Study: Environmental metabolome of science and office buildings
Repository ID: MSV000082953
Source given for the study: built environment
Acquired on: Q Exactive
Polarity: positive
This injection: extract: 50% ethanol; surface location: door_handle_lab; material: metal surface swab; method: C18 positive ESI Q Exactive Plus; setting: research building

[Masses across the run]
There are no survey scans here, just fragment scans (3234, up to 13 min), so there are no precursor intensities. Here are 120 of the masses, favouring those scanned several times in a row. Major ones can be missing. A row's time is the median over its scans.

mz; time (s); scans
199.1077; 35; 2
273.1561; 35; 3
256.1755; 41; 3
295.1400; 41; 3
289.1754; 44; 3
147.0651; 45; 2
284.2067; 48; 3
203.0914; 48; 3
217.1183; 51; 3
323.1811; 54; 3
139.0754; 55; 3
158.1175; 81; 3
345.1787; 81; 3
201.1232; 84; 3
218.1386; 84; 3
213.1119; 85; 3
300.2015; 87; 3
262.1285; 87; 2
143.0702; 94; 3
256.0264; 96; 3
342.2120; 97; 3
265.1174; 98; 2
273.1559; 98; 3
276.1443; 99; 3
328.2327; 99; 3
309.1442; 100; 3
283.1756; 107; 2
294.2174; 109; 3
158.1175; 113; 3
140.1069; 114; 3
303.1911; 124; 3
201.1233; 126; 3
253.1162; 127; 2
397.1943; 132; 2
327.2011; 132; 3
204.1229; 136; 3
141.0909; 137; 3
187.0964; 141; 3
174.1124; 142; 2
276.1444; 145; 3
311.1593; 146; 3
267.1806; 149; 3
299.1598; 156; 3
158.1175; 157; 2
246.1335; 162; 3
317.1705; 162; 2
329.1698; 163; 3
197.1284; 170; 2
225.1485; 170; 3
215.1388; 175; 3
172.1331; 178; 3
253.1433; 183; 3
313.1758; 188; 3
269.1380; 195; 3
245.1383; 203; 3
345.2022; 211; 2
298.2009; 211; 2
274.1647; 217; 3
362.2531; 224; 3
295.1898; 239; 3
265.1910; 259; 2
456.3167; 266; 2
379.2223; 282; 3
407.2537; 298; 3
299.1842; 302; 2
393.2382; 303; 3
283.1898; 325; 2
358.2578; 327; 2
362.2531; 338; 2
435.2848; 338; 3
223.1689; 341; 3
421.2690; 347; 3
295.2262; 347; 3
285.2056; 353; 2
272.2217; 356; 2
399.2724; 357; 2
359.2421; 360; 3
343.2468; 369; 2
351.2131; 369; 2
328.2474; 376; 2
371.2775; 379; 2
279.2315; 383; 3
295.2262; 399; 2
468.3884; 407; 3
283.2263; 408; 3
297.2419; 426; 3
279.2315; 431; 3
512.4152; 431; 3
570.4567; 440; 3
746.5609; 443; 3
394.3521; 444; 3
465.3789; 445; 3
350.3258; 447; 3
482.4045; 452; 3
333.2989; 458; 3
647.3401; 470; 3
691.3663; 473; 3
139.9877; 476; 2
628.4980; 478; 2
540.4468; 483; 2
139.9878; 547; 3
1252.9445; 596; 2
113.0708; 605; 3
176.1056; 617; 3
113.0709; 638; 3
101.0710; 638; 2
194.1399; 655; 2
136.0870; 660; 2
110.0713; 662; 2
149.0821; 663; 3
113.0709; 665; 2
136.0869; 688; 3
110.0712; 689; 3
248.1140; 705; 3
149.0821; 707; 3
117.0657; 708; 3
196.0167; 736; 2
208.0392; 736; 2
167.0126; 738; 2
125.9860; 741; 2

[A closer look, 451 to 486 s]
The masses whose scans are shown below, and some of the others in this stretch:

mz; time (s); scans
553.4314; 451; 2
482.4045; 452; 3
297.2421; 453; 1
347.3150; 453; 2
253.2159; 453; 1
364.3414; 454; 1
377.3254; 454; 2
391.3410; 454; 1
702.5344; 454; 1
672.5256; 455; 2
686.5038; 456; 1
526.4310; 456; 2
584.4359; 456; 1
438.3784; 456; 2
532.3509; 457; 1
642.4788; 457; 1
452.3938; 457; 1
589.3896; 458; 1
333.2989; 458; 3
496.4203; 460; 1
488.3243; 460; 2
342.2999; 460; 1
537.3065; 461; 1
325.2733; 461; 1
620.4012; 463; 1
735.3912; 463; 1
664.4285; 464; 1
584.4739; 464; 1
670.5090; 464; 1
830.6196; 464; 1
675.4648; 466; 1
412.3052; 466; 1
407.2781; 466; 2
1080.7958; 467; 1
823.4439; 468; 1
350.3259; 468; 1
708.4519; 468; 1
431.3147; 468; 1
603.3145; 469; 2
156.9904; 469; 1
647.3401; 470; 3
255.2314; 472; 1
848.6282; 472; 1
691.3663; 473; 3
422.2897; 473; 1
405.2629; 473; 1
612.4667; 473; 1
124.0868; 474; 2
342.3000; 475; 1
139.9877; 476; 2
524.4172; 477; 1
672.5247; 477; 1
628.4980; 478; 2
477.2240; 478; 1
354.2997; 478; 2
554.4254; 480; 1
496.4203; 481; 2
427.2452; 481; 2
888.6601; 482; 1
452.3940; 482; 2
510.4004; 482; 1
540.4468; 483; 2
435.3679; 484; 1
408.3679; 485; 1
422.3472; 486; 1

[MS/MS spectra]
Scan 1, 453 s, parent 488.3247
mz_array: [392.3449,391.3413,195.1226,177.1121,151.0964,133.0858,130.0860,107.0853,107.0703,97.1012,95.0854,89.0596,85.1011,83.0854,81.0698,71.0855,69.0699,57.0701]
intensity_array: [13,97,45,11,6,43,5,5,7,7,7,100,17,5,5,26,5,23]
[M+NH4]+ of C22H46O8S; probably CCCCCCCCCCCCCCOCCOCCOCCOCCOS(=O)(=O)O or a near isomer. (p = 0.72). Class: Organic sulfuric acids and derivatives.
Peak assignments: 391.3413 C22H47O5+ loss of H3NO3S; 195.1226 C8H19O5+; 177.1121 C8H17O4+; 151.0964 C6H15O4+; 133.0858 C6H13O3+; 107.0853 C8H11+; 107.0703 C4H11O3+; 97.1012 C7H13+; 95.0854 C7H11+; 89.0596 C4H9O2+; 85.1011 C6H13+; 83.0854 C6H11+; 81.0698 C6H9+; 71.0855 C5H11+; 69.0699 C5H9+; 57.0701 C4H9+

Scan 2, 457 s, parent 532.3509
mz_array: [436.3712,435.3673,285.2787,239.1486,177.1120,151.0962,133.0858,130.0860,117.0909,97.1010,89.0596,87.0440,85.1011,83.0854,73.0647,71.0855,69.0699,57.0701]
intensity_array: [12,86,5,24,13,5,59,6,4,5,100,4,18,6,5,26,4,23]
[M+NH4]+ of C24H50O9S; a weak lead is CCCCCCCCCCCCCCOCCOCCOCCOCCOCCOS(=O)(=O)O or something close to it. (p = 0.68). Class: Organic sulfuric acids and derivatives.
Peak assignments: 435.3673 C24H51O6+ loss of H3NO3S; 285.2787 C18H37O2+; 239.1486 C10H23O6+; 177.1120 C8H17O4+; 151.0962 C6H15O4+; 133.0858 C6H13O3+; 97.1010 C7H13+; 89.0596 C4H9O2+; 87.0440 C4H7O2+; 85.1011 C6H13+; 83.0854 C6H11+; 73.0647 C4H9O+; 71.0855 C5H11+; 69.0699 C5H9+; 57.0701 C4H9+

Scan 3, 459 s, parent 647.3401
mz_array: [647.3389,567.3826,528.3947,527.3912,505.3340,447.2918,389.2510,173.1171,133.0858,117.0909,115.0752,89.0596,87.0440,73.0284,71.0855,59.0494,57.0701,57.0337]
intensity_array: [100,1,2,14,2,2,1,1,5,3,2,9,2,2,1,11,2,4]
Losses from the precursor: SO3 to 567.3826. Small ions: 173.1171 C9H17O3+, 133.0858 C6H13O3+, 117.0909 C6H13O2+, 115.0752 C6H11O2+, 89.0596 C4H9O2+, 87.0440 C4H7O2+, 73.0284 C3H5O2+, 71.0855 C5H11+, 59.0494 C3H7O+, 57.0701 C4H9+, 57.0337 C3H5O+. Often a marker: 133.0858 (polyethylene glycol unit), 89.0596 (polyethylene glycol unit); isomers are possible.

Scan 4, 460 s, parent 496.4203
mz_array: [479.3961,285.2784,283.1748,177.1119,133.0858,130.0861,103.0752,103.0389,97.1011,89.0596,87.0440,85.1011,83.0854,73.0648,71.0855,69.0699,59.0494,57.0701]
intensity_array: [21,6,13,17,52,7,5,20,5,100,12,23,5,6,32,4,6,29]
C26H58NO7+; most likely C26H54O7 as [M+NH4]+. No structure assigned. (p = 0.98). Class: Organooxygen compounds.
Peak assignments: 283.1748 C12H27O7+; 103.0752 C5H11O2+; 103.0389 C4H7O3+; 97.1011 C7H13+; 87.0440 C4H7O2+; 85.1011 C6H13+; 83.0854 C6H11+; 73.0648 C4H9O+; 71.0855 C5H11+; 69.0699 C5H9+; 59.0494 C3H7O+; 57.0701 C4H9+
Structure candidates for C26H54O7 [M+NH4]+, most likely first: 3,6,9,12,15,18-Hexaoxadotriacontan-1-ol, CCCCCCCCCCCCCCOCCOCCOCCOCCOCCOCCO, p=0.48; other, p=0.52

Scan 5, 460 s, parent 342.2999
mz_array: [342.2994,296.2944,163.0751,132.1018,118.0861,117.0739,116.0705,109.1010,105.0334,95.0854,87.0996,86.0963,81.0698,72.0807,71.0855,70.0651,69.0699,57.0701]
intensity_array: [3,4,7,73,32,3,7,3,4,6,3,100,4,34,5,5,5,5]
Tentative: Leu-C14:0 (C20H39NO3, [M+H]+), CCCCCCCCCCCCCC(=O)NC(CC(C)C)C(=O)O, or a close isomer. Branching and double-bond position are not determined by this spectrum.
Peak assignments: 342.2994 precursor; 296.2944 C19H38NO+ loss of CH2O2; 132.1018 C6H14NO2+; 118.0861 C5H12NO2+; 109.1010 C8H13+; 95.0854 C7H11+; 86.0963 C5H12N+; 81.0698 C6H9+

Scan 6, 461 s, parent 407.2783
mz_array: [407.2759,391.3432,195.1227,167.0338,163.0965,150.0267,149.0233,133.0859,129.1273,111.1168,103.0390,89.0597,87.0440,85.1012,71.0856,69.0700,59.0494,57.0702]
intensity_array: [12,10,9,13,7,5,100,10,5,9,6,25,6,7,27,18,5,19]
C24H39O5+; most likely C24H38O5 as [M+H]+. No structure assigned. (p = 0.85).
Peak assignments: 407.2759 precursor; 195.1227 C8H19O5+; 167.0338 C8H7O4+; 163.0965 C7H15O4+; 149.0233 C8H5O3+; 129.1273 C8H17O+; 111.1168 C8H15+; 103.0390 C4H7O3+; 87.0440 C4H7O2+; 85.1012 C6H13+; 71.0856 C5H11+; 69.0700 C5H9+; 59.0494 C3H7O+; 57.0702 C4H9+

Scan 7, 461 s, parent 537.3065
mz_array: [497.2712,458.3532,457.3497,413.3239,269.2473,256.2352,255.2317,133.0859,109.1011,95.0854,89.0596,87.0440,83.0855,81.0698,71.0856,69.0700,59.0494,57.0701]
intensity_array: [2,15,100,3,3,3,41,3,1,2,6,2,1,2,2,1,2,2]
Comes out with scan 2, and the two masses fit one molecule, C24H50O9S, as [M+NH4]+ there and [M+Na]+ here. [M+Na]+ of C24H50O9S; a weak lead is CCCCCCCCCCCCCCOCCOCCOCCOCCOCCOS(=O)(=O)O or something close to it. (p = 0.68). Class: Organic sulfuric acids and derivatives.
Peak assignments: 457.3497 C24H50NaO6+ loss of SO3; 255.2317 C16H31O2+; 89.0596 C4H9O2+

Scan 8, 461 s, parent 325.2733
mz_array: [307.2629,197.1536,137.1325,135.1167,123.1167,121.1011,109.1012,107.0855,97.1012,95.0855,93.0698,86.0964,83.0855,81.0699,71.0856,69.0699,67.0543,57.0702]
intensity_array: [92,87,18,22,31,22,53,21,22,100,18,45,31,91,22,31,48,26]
Losses from the precursor: H2O to 307.2629. Small ions: 137.1325 C10H17+, 135.1167 C10H15+, 123.1167 C9H15+, 121.1011 C9H13+, 109.1012 C8H13+, 107.0855 C8H11+, 97.1012 C7H13+, 95.0855 C7H11+, 93.0698 C7H9+, 86.0964 C5H12N+, 83.0855 C6H11+, 81.0699 C6H9+, 71.0856 C5H11+, 69.0699 C5H9+, 67.0543 C5H7+, 57.0702 C4H9+. Often a marker: 86.0964 (leucine or isoleucine immonium); isomers are possible.

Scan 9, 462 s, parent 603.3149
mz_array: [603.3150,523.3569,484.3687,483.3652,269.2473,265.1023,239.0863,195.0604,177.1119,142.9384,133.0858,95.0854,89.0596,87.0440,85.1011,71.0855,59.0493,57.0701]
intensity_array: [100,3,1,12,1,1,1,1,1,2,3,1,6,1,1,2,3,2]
Losses from the precursor: SO3 to 523.3569. Small ions: 133.0858 C6H13O3+, 95.0854 C7H11+, 89.0596 C4H9O2+, 87.0440 C4H7O2+, 85.1011 C6H13+, 71.0855 C5H11+, 59.0493 C3H7O+, 57.0701 C4H9+. Often a marker: 133.0858 (polyethylene glycol unit), 89.0596 (polyethylene glycol unit); isomers are possible.

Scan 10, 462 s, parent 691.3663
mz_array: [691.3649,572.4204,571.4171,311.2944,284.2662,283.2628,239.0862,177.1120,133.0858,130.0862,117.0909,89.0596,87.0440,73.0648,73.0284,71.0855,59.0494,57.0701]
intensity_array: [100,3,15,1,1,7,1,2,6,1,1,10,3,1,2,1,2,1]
Small ions: 133.0858 C6H13O3+, 130.0862 C6H12NO2+, 117.0909 C6H13O2+, 89.0596 C4H9O2+, 87.0440 C4H7O2+, 73.0648 C4H9O+, 73.0284 C3H5O2+, 71.0855 C5H11+, 59.0494 C3H7O+, 57.0701 C4H9+. Often a marker: 133.0858 (polyethylene glycol unit), 89.0596 (polyethylene glycol unit); isomers are possible.

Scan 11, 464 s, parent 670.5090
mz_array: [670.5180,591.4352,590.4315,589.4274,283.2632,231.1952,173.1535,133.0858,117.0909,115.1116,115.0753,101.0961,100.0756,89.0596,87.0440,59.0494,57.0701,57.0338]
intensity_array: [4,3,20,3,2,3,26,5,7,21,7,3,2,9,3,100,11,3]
Ion formula probably C34H72NO11+. This spectrum alone may not be enough to confirm it. (p = 0.65).
Peak assignments: 173.1535 C10H21O2+; 133.0858 C6H13O3+; 117.0909 C6H13O2+; 115.1116 C7H15O+; 115.0753 C6H11O2+; 89.0596 C4H9O2+; 59.0494 C3H7O+; 57.0701 C4H9+
Structure candidates for C34H68O11 [M+NH4]+, most likely first: C=COCCOCCOCCOCCOCCOCCOCCOCCOCCOCCOCCCCCCCCCCCC, p=0.12; other, p=0.88

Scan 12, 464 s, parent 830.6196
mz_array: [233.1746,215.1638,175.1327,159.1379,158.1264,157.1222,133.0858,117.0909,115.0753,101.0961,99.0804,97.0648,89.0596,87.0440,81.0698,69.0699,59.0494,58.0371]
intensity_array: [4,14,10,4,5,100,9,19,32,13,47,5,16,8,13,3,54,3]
Ion formula probably C42H88NO14+. (p = 0.63).
Peak assignments: 233.1746 C12H25O4+; 215.1638 C12H23O3+; 175.1327 C9H19O3+; 157.1222 C9H17O2+; 133.0858 C6H13O3+; 117.0909 C6H13O2+; 115.0753 C6H11O2+; 101.0961 C6H13O+; 99.0804 C6H11O+; 97.0648 C6H9O+; 89.0596 C4H9O2+; 87.0440 C4H7O2+; 81.0698 C6H9+; 59.0494 C3H7O+
Structure candidates for C42H84O14 [M+NH4]+, most likely first: C=CCOCC(C)OCC(C)OCC(C)OCC(C)OCC(C)OCC(C)OCC(C)OCC(C)OCC(C)OCC(C)OCC(C)OCC(C)OCC(C)O (in silico), p=0.15; other, p=0.85

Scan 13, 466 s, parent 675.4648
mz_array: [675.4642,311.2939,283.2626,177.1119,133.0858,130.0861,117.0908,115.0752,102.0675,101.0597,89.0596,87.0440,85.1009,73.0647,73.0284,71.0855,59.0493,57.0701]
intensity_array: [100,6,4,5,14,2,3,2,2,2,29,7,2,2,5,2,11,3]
Small ions: 133.0858 C6H13O3+, 130.0861 C6H12NO2+, 117.0908 C6H13O2+, 115.0752 C6H11O2+, 101.0597 C5H9O2+, 89.0596 C4H9O2+, 87.0440 C4H7O2+, 85.1009 C6H13+, 73.0647 C4H9O+, 73.0284 C3H5O2+, 71.0855 C5H11+, 59.0493 C3H7O+, 57.0701 C4H9+. Often a marker: 133.0858 (polyethylene glycol unit), 89.0596 (polyethylene glycol unit); isomers are possible. Ranked ion formulas (unconfirmed): C36H67O11+, score 0.12.

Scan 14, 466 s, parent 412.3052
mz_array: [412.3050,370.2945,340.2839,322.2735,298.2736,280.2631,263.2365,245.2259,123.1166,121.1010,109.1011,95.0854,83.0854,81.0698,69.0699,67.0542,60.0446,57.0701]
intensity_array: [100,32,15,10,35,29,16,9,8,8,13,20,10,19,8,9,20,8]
Ion formula probably C23H42NO5+. (p = 0.79).
Peak assignments: 412.3050 precursor; 370.2945 C21H40NO4+ loss of C2H2O; 340.2839 C20H38NO3+ loss of C3H4O2; 322.2735 C20H36NO2+ loss of C3H6O3; 298.2736 C18H36NO2+; 280.2631 C18H34NO+; 263.2365 C18H31O+; 245.2259 C18H29+; 123.1166 C9H15+; 121.1010 C9H13+; 109.1011 C8H13+; 95.0854 C7H11+; 83.0854 C6H11+; 81.0698 C6H9+; 69.0699 C5H9+; 67.0542 C5H7+; 60.0446 C2H6NO+; 57.0701 C4H9+

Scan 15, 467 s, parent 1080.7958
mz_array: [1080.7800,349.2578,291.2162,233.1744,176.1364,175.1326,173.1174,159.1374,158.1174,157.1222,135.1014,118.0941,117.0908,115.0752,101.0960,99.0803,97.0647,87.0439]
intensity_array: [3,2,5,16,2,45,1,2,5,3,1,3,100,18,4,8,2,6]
C54H114NO19+; most likely C54H110O19 as [M+NH4]+. No structure assigned. (p = 0.87). Class: Organooxygen compounds.
Peak assignments: 291.2162 C15H31O5+; 233.1744 C12H25O4+; 175.1326 C9H19O3+; 158.1174 C8H16NO2+; 117.0908 C6H13O2+; 115.0752 C6H11O2+; 101.0960 C6H13O+; 99.0803 C6H11O+; 87.0439 C4H7O2+
Structure candidates for C54H110O19 [M+NH4]+, most likely first: CC(O)COC(C)COC(C)COC(C)COC(C)COC(C)COC(C)COC(C)COC(C)COC(C)COC(C)COC(C)COC(C)COC(C)COC(C)COC(C)COC(C)COC(C)CO, p=0.46; other, p=0.54

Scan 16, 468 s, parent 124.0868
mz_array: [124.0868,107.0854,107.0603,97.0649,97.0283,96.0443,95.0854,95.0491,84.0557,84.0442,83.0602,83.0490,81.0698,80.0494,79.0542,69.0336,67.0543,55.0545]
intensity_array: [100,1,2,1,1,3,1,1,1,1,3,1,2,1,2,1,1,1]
Composition C6H10N3+; not identified further.

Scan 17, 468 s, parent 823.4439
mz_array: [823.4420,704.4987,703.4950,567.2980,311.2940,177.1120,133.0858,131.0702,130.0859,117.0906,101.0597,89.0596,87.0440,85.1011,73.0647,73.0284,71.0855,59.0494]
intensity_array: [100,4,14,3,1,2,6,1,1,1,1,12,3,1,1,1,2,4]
Small ions: 133.0858 C6H13O3+, 131.0702 C6H11O3+, 130.0859 C6H12NO2+, 117.0906 C6H13O2+, 101.0597 C5H9O2+, 89.0596 C4H9O2+, 87.0440 C4H7O2+, 85.1011 C6H13+, 73.0647 C4H9O+, 73.0284 C3H5O2+, 71.0855 C5H11+, 59.0494 C3H7O+. Often a marker: 133.0858 (polyethylene glycol unit), 89.0596 (polyethylene glycol unit); isomers are possible.

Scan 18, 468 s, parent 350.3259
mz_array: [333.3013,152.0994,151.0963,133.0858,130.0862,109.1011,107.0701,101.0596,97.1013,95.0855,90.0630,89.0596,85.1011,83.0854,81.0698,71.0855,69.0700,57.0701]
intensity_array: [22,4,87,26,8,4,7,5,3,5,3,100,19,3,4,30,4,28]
[M+NH4]+ of C19H40O4; a weak lead is 2-[2-(2-tridecoxyethoxy)ethoxy]ethanol, CCCCCCCCCCCCCOCCOCCOCCO or something close to it. (p = 0.57).
Peak assignments: 151.0963 C6H15O4+; 107.0701 C4H11O3+; 101.0596 C5H9O2+; 95.0855 C7H11+; 85.1011 C6H13+; 81.0698 C6H9+; 71.0855 C5H11+; 69.0700 C5H9+; 57.0701 C4H9+

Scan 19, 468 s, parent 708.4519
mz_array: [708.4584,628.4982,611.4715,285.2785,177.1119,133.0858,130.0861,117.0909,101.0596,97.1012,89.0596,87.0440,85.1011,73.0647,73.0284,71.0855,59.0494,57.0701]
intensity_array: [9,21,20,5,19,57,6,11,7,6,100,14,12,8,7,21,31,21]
[M+NH4]+ of C32H66O13S; a weak lead is CCCCCCCCCCCCCCOCCOCCOCCOCCOCCOCCOCCOCCOCCOS(=O)(=O)O or something close to it. (p = 0.50). Class: Organic sulfuric acids and derivatives.
Peak assignments: 708.4584 precursor; 611.4715 C32H67O10+ loss of H3NO3S; 285.2785 C18H37O2+; 177.1119 C8H17O4+; 133.0858 C6H13O3+; 117.0909 C6H13O2+; 101.0596 C5H9O2+; 97.1012 C7H13+; 89.0596 C4H9O2+; 87.0440 C4H7O2+; 85.1011 C6H13+; 73.0647 C4H9O+; 73.0284 C3H5O2+; 71.0855 C5H11+; 59.0494 C3H7O+; 57.0701 C4H9+

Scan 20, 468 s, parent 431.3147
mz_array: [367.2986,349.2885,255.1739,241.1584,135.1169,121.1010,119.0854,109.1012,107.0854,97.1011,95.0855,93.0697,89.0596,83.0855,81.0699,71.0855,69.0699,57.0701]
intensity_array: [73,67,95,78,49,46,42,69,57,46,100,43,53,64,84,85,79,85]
C27H43O4+; most likely C27H42O4 as [M+H]+. No structure assigned. (p = 0.84).
Peak assignments: 367.2986 C26H39O+ loss of CH2O2 + H2O; 349.2885 C26H37+; 255.1739 C18H23O+; 241.1584 C17H21O+; 135.1169 C10H15+; 121.1010 C9H13+; 119.0854 C9H11+; 109.1012 C8H13+; 107.0854 C8H11+; 97.1011 C7H13+; 95.0855 C7H11+; 93.0697 C7H9+; 83.0855 C6H11+; 81.0699 C6H9+; 71.0855 C5H11+; 69.0699 C5H9+; 57.0701 C4H9+

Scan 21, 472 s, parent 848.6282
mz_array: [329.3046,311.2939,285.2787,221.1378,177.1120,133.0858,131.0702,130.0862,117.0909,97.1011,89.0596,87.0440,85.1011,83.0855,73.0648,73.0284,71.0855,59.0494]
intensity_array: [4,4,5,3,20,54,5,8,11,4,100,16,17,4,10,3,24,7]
C42H90NO15+; most likely C42H86O15 as [M+NH4]+. No structure assigned. (p = 0.94). Class: Organooxygen compounds.
Peak assignments: 311.2939 C20H39O2+; 285.2787 C18H37O2+; 177.1120 C8H17O4+; 133.0858 C6H13O3+; 131.0702 C6H11O3+; 117.0909 C6H13O2+; 97.1011 C7H13+; 89.0596 C4H9O2+; 87.0440 C4H7O2+; 85.1011 C6H13+; 83.0855 C6H11+; 73.0648 C4H9O+; 71.0855 C5H11+; 59.0494 C3H7O+

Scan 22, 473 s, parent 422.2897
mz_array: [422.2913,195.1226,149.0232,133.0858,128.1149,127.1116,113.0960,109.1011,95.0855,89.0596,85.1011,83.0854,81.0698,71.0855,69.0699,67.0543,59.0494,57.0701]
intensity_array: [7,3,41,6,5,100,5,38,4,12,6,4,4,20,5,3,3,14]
Composition C24H40NO5+; not identified further. (p = 0.94).
Peak assignments: 422.2913 precursor; 149.0232 C8H5O3+; 127.1116 C8H15O+; 113.0960 C7H13O+; 109.1011 C8H13+; 95.0855 C7H11+; 85.1011 C6H13+; 83.0854 C6H11+; 81.0698 C6H9+; 71.0855 C5H11+; 69.0699 C5H9+; 57.0701 C4H9+

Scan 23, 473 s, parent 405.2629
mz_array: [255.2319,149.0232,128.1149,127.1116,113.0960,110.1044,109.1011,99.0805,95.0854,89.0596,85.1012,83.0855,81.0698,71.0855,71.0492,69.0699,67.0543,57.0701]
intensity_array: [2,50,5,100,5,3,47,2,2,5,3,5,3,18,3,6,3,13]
C24H37O5+; most likely C24H36O5 as [M+H]+. No structure assigned. (p = 0.94). Class: Benzene and substituted derivatives.
Peak assignments: 149.0232 C8H5O3+; 127.1116 C8H15O+; 113.0960 C7H13O+; 109.1011 C8H13+; 83.0855 C6H11+; 71.0855 C5H11+; 69.0699 C5H9+; 57.0701 C4H9+

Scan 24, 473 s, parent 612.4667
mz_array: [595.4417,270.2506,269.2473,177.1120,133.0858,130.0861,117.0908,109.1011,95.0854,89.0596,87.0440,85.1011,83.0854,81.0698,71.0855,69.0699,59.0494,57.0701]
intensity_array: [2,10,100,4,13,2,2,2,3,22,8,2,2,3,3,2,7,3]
C31H66NO10+; most likely C31H62O10 as [M+NH4]+. No structure assigned. (p = 0.98). Class: Fatty Acyls.
Peak assignments: 269.2473 C17H33O2+; 177.1120 C8H17O4+; 133.0858 C6H13O3+; 89.0596 C4H9O2+; 87.0440 C4H7O2+; 59.0494 C3H7O+
Structure candidates for C31H62O10 [M+NH4]+, most likely first: CCCCCCCCCCCCCCC(=O)OCCOCCOCCOCCOCCOCCOCCOCCO (in silico), p=0.17; CC(C)CCCCCCCCCCCC(=O)OCCOCCOCCOCCOCCOCCOCCOCCO (in silico), p=0.03; other, p=0.80

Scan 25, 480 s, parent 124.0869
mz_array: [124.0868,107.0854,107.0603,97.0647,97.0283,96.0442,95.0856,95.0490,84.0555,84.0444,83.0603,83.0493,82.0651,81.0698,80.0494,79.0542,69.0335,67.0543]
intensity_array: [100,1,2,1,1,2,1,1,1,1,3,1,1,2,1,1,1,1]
Composition C6H10N3+; not identified further.

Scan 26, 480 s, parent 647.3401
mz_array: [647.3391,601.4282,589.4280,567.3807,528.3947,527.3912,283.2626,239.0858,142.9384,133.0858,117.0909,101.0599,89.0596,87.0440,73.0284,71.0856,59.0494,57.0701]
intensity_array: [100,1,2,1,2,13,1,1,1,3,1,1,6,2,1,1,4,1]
Small ions: 133.0858 C6H13O3+, 117.0909 C6H13O2+, 101.0599 C5H9O2+, 89.0596 C4H9O2+, 87.0440 C4H7O2+, 73.0284 C3H5O2+, 71.0856 C5H11+, 59.0494 C3H7O+, 57.0701 C4H9+. Often a marker: 133.0858 (polyethylene glycol unit), 89.0596 (polyethylene glycol unit); isomers are possible.

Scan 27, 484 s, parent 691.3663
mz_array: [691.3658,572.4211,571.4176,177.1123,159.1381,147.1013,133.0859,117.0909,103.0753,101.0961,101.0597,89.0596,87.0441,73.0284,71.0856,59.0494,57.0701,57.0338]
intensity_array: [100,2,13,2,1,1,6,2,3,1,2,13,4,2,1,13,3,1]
Small ions: 159.1381 C9H19O2+, 147.1013 C7H15O3+, 133.0859 C6H13O3+, 117.0909 C6H13O2+, 103.0753 C5H11O2+, 101.0961 C6H13O+, 101.0597 C5H9O2+, 89.0596 C4H9O2+, 87.0441 C4H7O2+, 73.0284 C3H5O2+, 71.0856 C5H11+, 59.0494 C3H7O+, 57.0701 C4H9+, 57.0338 C3H5O+. Often a marker: 133.0859 (polyethylene glycol unit), 89.0596 (polyethylene glycol unit); isomers are possible.

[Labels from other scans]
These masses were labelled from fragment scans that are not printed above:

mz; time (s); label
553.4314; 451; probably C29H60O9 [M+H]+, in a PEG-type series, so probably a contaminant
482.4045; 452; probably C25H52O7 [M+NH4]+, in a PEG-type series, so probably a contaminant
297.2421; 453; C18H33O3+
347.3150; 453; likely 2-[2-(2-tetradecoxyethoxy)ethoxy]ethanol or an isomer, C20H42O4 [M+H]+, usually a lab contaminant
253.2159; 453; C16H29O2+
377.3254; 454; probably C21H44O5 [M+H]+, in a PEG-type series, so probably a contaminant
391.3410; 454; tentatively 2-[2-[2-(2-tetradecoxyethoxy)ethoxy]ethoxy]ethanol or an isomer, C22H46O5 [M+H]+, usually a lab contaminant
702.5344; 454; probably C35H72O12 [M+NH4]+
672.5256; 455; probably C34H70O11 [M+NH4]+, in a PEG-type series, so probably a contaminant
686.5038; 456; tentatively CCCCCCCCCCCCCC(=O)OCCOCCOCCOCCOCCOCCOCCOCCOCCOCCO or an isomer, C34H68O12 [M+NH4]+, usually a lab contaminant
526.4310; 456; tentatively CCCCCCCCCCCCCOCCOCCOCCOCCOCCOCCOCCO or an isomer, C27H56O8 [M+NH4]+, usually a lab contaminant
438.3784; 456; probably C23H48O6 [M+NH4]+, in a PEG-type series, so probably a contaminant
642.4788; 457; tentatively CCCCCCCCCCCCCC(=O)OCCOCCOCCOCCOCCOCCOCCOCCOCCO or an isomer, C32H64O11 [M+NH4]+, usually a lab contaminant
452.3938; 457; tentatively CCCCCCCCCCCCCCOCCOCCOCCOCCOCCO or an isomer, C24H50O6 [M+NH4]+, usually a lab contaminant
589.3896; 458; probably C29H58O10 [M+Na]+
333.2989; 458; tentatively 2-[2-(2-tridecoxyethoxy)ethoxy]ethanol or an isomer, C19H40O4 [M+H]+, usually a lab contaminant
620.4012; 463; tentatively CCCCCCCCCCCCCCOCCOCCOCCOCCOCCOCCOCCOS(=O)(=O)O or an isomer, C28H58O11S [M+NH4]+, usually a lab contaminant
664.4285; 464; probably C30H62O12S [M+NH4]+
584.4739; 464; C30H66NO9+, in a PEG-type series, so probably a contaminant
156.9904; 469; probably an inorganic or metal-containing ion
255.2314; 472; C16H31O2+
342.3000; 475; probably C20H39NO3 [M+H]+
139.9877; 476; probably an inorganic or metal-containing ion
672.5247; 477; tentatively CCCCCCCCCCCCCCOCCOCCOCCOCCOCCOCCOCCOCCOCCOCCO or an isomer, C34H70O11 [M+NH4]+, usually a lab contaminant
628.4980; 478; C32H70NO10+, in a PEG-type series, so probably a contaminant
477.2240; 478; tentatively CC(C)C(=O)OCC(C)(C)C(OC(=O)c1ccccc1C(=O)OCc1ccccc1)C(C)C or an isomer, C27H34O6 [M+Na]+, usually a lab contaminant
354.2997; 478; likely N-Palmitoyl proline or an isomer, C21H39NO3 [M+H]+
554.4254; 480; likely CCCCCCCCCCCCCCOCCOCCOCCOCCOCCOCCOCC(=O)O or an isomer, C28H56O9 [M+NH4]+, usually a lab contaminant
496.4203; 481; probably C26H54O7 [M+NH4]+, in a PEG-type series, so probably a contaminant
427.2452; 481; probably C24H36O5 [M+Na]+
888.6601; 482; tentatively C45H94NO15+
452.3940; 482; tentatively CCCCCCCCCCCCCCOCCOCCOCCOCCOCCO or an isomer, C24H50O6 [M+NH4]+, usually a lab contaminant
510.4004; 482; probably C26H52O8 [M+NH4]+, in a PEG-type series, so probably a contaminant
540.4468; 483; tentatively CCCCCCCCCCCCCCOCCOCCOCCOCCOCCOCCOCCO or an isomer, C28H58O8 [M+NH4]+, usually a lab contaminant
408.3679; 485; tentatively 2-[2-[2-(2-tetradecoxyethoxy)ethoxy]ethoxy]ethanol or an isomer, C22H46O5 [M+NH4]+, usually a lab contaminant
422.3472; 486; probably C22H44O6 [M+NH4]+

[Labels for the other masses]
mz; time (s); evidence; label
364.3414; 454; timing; probably [M+NH4]+ of the molecule that gives 347.3150 (likely 2-[2-(2-tetradecoxyethoxy)ethoxy]ethanol or an isomer), usually a lab contaminant
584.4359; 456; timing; probably [M+NH4]+ of the molecule that gives 589.3896 (C29H58O10)
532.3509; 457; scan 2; tentatively CCCCCCCCCCCCCCOCCOCCOCCOCCOCCOS(=O)(=O)O or an isomer, C24H50O9S [M+NH4]+, usually a lab contaminant
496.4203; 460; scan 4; probably C26H54O7 [M+NH4]+, in a PEG-type series, so probably a contaminant
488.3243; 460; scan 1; likely CCCCCCCCCCCCCCOCCOCCOCCOCCOS(=O)(=O)O or an isomer, C22H46O8S [M+NH4]+, usually a lab contaminant
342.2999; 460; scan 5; tentatively Leu-C14:0 or an isomer, C20H39NO3 [M+H]+
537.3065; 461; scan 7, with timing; probably [M+Na]+ of the molecule that gives 532.3509 (tentatively CCCCCCCCCCCCCCOCCOCCOCCOCCOCCOS(=O)(=O)O or an isomer), usually a lab contaminant
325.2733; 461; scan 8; unlabelled
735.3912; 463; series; likely an ethoxylated polymer, one of a series 44.026 Da apart in neutral mass
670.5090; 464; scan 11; tentatively C34H72NO11+
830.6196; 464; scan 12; tentatively C42H88NO14+
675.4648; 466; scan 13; unlabelled
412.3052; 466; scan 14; tentatively C23H42NO5+
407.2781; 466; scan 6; probably C24H38O5 [M+H]+
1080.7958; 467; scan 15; probably C54H110O19 [M+NH4]+
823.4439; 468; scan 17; unlabelled
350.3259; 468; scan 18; tentatively 2-[2-(2-tridecoxyethoxy)ethoxy]ethanol or an isomer, C19H40O4 [M+NH4]+, usually a lab contaminant
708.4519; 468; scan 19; tentatively CCCCCCCCCCCCCCOCCOCCOCCOCCOCCOCCOCCOCCOCCOS(=O)(=O)O or an isomer, C32H66O13S [M+NH4]+, usually a lab contaminant
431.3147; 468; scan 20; probably C27H42O4 [M+H]+
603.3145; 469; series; likely an ethoxylated polymer, one of a series 44.026 Da apart in neutral mass
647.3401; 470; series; likely an ethoxylated polymer, one of a series 44.026 Da apart in neutral mass
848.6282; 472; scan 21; probably C42H86O15 [M+NH4]+
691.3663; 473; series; likely an ethoxylated polymer, one of a series 44.026 Da apart in neutral mass
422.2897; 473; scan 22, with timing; probably [M+NH4]+ of the molecule that gives 405.2629 (C24H36O5)
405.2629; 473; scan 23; probably C24H36O5 [M+H]+
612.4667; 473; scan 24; probably C31H62O10 [M+NH4]+
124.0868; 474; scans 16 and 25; probably C6H10N3+
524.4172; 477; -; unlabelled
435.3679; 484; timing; probably [M+H]+ of the molecule that gives 452.3940 (tentatively CCCCCCCCCCCCCCOCCOCCOCCOCCOCCO or an isomer), usually a lab contaminant

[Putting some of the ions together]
- At 453 s, 2 masses probably come from one molecule, likely 2-[2-(2-tetradecoxyethoxy)ethoxy]ethanol or an isomer (C20H42O4), usually a lab contaminant: 347.3150 [M+H]+ and 364.3414 [M+NH4]+.
- At 457 s, 2 masses probably come from one molecule, tentatively CCCCCCCCCCCCCCOCCOCCOCCOCCOCCOS(=O)(=O)O or an isomer (C24H50O9S), usually a lab contaminant: 532.3509 [M+NH4]+ and 537.3065 [M+Na]+.
- At 458 s, 2 masses probably come from one molecule, C29H58O10: 589.3896 [M+Na]+ and 584.4359 [M+NH4]+.
- At 473 s, 2 masses probably come from one molecule, C24H36O5: 405.2629 [M+H]+ and 422.2897 [M+NH4]+.
- At 482 s, 2 masses probably come from one molecule, tentatively CCCCCCCCCCCCCCOCCOCCOCCOCCOCCO or an isomer (C24H50O6), usually a lab contaminant: 452.3940 [M+NH4]+ and 435.3679 [M+H]+.